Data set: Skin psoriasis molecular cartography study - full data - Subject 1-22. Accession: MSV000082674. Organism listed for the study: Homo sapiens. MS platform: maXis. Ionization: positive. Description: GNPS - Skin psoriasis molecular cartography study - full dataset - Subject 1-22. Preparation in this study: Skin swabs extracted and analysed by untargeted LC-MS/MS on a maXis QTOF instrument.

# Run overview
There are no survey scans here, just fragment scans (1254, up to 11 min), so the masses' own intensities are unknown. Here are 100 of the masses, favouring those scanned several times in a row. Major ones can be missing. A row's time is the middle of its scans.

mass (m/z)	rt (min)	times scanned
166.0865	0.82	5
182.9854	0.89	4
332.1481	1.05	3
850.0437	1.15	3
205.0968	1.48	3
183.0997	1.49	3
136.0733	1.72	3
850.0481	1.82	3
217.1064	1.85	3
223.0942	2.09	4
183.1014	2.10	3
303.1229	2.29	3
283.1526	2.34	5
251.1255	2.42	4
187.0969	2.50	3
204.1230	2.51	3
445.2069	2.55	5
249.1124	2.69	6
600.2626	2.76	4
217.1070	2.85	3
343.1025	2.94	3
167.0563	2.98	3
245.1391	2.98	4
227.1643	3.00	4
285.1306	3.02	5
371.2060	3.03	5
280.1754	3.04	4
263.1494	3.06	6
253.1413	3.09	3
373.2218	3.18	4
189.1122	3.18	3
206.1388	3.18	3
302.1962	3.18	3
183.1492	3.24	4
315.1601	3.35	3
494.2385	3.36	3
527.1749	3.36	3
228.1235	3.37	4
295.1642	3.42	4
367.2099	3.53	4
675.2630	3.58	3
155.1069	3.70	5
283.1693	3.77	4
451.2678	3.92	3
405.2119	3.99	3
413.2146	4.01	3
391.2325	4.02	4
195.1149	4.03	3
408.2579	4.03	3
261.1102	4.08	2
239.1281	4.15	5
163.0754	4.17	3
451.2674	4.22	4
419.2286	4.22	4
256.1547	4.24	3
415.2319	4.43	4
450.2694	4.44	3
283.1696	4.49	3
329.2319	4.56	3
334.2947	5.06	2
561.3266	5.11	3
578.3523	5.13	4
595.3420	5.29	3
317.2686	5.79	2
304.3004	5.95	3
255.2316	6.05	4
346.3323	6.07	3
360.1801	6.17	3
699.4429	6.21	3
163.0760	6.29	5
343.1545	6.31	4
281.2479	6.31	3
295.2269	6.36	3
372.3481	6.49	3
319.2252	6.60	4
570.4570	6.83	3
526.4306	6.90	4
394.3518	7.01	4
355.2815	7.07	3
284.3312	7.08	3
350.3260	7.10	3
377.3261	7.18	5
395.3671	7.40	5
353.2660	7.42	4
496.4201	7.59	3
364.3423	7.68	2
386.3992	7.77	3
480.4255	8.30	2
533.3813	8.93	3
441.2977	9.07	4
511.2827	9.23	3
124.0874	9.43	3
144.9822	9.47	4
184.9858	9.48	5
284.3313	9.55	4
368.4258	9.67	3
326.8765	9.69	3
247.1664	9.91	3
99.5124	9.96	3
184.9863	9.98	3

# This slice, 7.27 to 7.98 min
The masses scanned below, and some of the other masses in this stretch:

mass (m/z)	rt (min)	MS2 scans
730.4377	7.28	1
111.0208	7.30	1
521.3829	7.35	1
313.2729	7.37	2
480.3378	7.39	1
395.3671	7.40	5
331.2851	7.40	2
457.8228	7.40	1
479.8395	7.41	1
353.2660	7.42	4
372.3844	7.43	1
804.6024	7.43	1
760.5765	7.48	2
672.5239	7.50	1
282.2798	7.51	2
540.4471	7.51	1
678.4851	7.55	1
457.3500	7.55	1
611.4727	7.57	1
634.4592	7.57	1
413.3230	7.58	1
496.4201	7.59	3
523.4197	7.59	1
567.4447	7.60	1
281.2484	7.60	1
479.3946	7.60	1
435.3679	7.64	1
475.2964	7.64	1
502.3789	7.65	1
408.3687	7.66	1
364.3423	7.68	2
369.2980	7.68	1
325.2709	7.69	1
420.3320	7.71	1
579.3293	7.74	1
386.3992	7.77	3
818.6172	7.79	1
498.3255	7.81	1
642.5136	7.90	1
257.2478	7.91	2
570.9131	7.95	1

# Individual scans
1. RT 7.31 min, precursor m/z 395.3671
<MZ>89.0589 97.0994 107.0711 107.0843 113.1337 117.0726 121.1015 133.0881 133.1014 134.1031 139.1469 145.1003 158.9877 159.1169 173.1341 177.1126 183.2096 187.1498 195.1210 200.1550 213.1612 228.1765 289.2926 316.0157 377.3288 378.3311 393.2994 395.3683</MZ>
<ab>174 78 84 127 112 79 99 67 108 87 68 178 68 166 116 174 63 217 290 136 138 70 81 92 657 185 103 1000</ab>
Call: Ion formula probably C29H47+. A better scan would help confirm this.

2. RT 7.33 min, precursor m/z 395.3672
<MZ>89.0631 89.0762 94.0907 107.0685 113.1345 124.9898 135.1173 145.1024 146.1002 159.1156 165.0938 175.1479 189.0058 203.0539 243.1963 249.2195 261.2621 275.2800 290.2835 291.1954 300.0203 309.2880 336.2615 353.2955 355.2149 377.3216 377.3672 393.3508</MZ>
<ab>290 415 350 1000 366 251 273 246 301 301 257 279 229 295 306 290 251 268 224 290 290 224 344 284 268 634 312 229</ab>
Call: Low-mass fragments fit 135.1173 C10H15+.

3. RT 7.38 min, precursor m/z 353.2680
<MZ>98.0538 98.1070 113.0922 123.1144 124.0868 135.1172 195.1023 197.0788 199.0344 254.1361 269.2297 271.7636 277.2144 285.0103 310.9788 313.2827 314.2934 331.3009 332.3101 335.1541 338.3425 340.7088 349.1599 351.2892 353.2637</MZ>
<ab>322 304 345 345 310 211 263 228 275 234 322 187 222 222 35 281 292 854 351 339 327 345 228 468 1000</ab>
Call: Ion formula probably C19H38NaO4+. Another ion of the same compound would help confirm this. Some main peaks are unassigned, so the spectrum may be mixed.

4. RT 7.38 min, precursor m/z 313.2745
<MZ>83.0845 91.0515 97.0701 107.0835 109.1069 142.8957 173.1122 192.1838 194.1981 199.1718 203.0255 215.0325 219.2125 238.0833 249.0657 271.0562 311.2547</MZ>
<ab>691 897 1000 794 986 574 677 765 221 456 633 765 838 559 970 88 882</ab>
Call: Ion formula probably C19H37O3+. A better scan would help confirm this. Some main peaks are unassigned, so the spectrum may be mixed.

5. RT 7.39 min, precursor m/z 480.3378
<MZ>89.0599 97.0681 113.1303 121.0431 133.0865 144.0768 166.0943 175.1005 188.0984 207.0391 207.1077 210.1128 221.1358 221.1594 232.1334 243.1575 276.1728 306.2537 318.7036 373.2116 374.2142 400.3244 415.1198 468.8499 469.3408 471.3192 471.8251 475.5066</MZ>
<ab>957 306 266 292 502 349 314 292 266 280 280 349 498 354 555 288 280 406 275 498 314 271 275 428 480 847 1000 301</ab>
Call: Low-mass fragments fit 133.0865 C6H13O3+, 89.0599 C4H9O2+.

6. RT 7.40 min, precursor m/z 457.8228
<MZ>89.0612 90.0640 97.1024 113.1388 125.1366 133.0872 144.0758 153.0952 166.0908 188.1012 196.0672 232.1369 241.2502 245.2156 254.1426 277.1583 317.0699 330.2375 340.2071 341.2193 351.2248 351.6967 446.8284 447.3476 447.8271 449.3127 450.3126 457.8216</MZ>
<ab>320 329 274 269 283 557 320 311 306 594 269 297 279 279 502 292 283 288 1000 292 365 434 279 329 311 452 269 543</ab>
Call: Low-mass fragments fit 144.0758 C5H10N3O2+.

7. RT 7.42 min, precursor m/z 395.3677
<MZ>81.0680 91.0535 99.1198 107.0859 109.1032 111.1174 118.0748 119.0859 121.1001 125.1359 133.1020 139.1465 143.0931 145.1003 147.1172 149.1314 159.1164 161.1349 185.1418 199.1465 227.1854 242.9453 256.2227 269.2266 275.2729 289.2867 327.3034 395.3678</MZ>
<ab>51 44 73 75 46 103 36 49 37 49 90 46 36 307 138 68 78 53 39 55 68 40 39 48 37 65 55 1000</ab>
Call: Ion formula probably C29H47+. Confidence 0.81. Class: Steroids and steroid derivatives.
Peaks: 91.0535 C7H7+ | 107.0859 C8H11+ | 111.1174 C8H15+ | 119.0859 C9H11+ | 121.1001 C9H13+ | 133.1020 C10H13+ | 145.1003 C11H13+ | 147.1172 C11H15+ | 149.1314 C11H17+ | 159.1164 C12H15+ | 199.1465 C15H19+ | 269.2266 C20H29+ | 275.2729 C20H35+ | 289.2867 C21H37+ | 327.3034 C24H39+ loss of C5H8 | 395.3678 precursor

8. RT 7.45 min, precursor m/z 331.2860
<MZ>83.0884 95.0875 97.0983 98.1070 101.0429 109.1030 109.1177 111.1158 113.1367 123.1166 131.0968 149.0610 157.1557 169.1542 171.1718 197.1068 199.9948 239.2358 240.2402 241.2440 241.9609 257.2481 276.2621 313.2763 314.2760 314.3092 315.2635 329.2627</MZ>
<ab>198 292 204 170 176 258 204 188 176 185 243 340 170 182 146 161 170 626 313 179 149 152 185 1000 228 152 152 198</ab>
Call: Ion formula C19H39O4+; adduct and structure open. Some main peaks are unassigned, so the spectrum may be mixed.

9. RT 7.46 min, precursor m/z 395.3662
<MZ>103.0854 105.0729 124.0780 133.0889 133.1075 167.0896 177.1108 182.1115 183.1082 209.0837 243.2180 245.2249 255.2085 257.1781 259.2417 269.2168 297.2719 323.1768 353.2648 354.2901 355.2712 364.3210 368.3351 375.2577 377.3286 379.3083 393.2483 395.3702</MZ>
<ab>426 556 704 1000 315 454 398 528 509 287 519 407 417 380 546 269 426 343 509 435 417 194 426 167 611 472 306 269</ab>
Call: Ion formula probably C29H47+. A better scan would help confirm this. Some main peaks are unassigned, so the spectrum may be mixed.

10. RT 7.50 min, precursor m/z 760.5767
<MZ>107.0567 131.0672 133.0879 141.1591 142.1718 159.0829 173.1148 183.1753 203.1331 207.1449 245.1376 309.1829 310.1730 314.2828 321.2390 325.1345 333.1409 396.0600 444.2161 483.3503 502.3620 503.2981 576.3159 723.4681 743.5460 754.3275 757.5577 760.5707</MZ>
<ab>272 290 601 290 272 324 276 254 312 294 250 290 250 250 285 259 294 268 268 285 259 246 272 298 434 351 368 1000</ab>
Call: Ion formula probably C38H82NO13+. This spectrum alone may not be enough to confirm it.

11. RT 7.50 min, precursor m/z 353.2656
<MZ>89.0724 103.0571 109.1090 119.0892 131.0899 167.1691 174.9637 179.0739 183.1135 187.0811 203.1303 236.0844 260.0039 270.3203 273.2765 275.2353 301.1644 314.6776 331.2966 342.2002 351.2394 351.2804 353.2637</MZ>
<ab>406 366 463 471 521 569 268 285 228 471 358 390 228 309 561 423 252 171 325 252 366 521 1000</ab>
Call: Ion formula probably C19H38NaO4+. Another ion of the same compound would help confirm this. Some main peaks are unassigned, so the spectrum may be mixed.

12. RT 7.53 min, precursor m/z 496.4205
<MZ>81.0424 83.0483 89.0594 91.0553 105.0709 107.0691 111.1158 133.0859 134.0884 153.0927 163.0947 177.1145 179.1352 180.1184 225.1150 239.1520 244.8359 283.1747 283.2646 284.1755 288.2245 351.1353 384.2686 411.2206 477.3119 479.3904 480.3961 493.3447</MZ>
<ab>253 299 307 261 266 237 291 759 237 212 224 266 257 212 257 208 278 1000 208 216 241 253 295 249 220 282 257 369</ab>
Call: Ion formula probably C26H58NO7+.

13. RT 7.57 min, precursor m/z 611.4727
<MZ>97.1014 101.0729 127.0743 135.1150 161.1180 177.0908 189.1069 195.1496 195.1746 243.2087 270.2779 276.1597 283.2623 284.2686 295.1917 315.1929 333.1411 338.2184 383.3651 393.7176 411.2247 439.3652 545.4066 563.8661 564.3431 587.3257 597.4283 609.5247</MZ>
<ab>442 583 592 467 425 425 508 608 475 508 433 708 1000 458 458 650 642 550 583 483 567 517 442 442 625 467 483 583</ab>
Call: Ion formula probably C32H67O10+. A better scan would help confirm this. Some main peaks are unassigned, so the spectrum may be mixed.

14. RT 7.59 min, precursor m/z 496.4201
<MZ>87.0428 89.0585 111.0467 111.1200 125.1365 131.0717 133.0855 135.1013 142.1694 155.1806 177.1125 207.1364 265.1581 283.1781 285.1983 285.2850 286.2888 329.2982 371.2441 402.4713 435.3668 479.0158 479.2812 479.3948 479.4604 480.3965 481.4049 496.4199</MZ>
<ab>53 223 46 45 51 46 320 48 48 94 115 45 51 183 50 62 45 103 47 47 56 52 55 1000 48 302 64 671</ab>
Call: Ion formula probably C26H58NO7+. Confidence 0.57.
Ranked candidates for C26H54O7 [M+NH4]+: 0.34 3,6,9,12,15,18-Hexaoxadotriacontan-1-ol, CCCCCCCCCCCCCCOCCOCCOCCOCCOCCOCCO | 0.66 not listed
Peaks: 87.0428 C4H7O2+ | 135.1013 C6H15O3+ | 207.1364 C13H19O2+ | 435.3668 C24H51O6+ loss of C2H7NO | 479.3948 C26H55O7+ loss of NH3 | 496.4199 precursor

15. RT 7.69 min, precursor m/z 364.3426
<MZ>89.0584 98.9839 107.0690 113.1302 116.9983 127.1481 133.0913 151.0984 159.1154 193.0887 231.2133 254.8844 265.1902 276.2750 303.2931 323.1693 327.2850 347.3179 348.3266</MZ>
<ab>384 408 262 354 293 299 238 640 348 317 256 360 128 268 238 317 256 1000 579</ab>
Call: Ion formula probably C20H46NO4+. Another ion of the same compound would help confirm this.

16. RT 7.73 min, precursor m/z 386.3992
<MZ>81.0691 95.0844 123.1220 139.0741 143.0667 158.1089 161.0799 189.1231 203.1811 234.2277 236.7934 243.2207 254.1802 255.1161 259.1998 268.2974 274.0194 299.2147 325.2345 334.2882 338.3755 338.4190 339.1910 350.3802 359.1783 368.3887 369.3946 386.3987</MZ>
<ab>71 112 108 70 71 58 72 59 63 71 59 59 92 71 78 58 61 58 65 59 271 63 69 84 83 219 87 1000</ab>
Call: Ion formula probably C24H52NO2+.

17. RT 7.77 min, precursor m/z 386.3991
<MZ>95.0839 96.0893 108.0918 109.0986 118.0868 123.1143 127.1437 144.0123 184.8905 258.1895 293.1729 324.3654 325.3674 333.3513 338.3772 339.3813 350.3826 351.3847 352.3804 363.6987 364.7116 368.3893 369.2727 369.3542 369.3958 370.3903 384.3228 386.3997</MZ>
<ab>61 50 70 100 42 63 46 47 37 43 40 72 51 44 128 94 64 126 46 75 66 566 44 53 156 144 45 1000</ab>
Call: Ion formula C24H52NO2+; adduct and structure open. Confidence 0.91.
Peaks: 118.0868 C5H12NO2+ | 333.3513 C24H45+ loss of 2 H2O + NH3 | 338.3772 C23H48N+ loss of CH4O2 | 368.3893 C24H50NO+ loss of H2O | 386.3997 precursor

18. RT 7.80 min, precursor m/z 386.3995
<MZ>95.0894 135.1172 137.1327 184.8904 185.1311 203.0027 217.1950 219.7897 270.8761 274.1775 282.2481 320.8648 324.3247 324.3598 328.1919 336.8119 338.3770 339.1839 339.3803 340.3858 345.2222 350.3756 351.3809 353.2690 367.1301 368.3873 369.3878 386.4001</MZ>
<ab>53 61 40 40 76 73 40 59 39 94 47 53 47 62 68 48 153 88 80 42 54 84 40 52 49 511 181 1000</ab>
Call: Ion formula probably C24H52NO2+.

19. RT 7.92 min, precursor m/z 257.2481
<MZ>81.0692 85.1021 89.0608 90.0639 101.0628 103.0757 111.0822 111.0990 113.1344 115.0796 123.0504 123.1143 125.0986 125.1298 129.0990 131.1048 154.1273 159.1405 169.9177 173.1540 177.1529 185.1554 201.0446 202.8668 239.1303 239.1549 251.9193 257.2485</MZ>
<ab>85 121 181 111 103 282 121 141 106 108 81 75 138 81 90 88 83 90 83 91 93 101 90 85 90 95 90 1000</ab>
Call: Ion formula probably C16H33O2+.

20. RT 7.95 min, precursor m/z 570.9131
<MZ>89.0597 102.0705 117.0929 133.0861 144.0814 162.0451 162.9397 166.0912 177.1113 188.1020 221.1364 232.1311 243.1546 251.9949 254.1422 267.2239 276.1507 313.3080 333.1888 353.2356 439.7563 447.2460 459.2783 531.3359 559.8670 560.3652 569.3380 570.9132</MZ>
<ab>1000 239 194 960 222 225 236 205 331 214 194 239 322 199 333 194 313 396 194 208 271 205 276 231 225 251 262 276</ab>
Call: Low-mass fragments fit 144.0814 C10H10N+, 89.0597 C4H9O2+.

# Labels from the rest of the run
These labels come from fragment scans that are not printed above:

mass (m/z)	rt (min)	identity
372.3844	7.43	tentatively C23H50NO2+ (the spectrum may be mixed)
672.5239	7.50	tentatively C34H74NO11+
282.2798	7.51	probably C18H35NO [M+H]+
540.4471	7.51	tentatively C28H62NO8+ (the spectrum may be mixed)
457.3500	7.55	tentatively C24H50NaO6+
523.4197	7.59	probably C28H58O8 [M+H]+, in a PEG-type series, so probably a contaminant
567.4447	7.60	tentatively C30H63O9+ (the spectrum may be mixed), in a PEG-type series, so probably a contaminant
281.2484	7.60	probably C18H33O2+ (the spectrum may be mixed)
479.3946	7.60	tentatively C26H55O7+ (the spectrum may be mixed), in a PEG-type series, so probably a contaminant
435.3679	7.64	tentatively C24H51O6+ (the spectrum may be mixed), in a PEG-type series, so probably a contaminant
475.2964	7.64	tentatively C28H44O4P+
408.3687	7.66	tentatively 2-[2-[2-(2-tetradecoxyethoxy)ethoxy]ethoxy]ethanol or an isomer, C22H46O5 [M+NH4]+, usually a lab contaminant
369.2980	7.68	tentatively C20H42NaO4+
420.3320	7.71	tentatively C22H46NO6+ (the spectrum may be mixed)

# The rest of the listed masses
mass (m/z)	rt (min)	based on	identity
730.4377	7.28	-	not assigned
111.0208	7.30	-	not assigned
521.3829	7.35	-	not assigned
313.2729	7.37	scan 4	tentatively C19H37O3+ (the spectrum may be mixed)
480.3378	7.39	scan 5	not assigned
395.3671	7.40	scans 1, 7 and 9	tentatively C29H47+
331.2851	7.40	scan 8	probably C19H39O4+ (the spectrum may be mixed)
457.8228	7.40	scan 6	not assigned
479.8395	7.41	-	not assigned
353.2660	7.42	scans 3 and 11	tentatively C19H38NaO4+ (the spectrum may be mixed)
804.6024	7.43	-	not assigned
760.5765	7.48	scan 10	tentatively C38H82NO13+
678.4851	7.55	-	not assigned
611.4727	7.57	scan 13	tentatively C32H67O10+ (the spectrum may be mixed), in a PEG-type series, so probably a contaminant
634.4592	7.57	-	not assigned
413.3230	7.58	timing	probably [M+Na]+ of the molecule that gives 408.3687 (C22H46O5), usually a lab contaminant
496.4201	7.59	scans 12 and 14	tentatively C26H58NO7+
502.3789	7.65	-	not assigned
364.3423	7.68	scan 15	tentatively C20H46NO4+
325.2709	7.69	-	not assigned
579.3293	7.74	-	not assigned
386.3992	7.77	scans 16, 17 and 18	tentatively C24H52NO2+
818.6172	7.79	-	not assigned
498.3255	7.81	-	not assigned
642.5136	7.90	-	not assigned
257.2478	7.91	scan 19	tentatively C16H33O2+
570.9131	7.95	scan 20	not assigned

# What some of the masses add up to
- At 7.66 min, 2 masses probably come from one molecule, tentatively 2-[2-[2-(2-tetradecoxyethoxy)ethoxy]ethoxy]ethanol or an isomer (C22H46O5), usually a lab contaminant: 408.3687 [M+NH4]+ and 413.3230 [M+Na]+.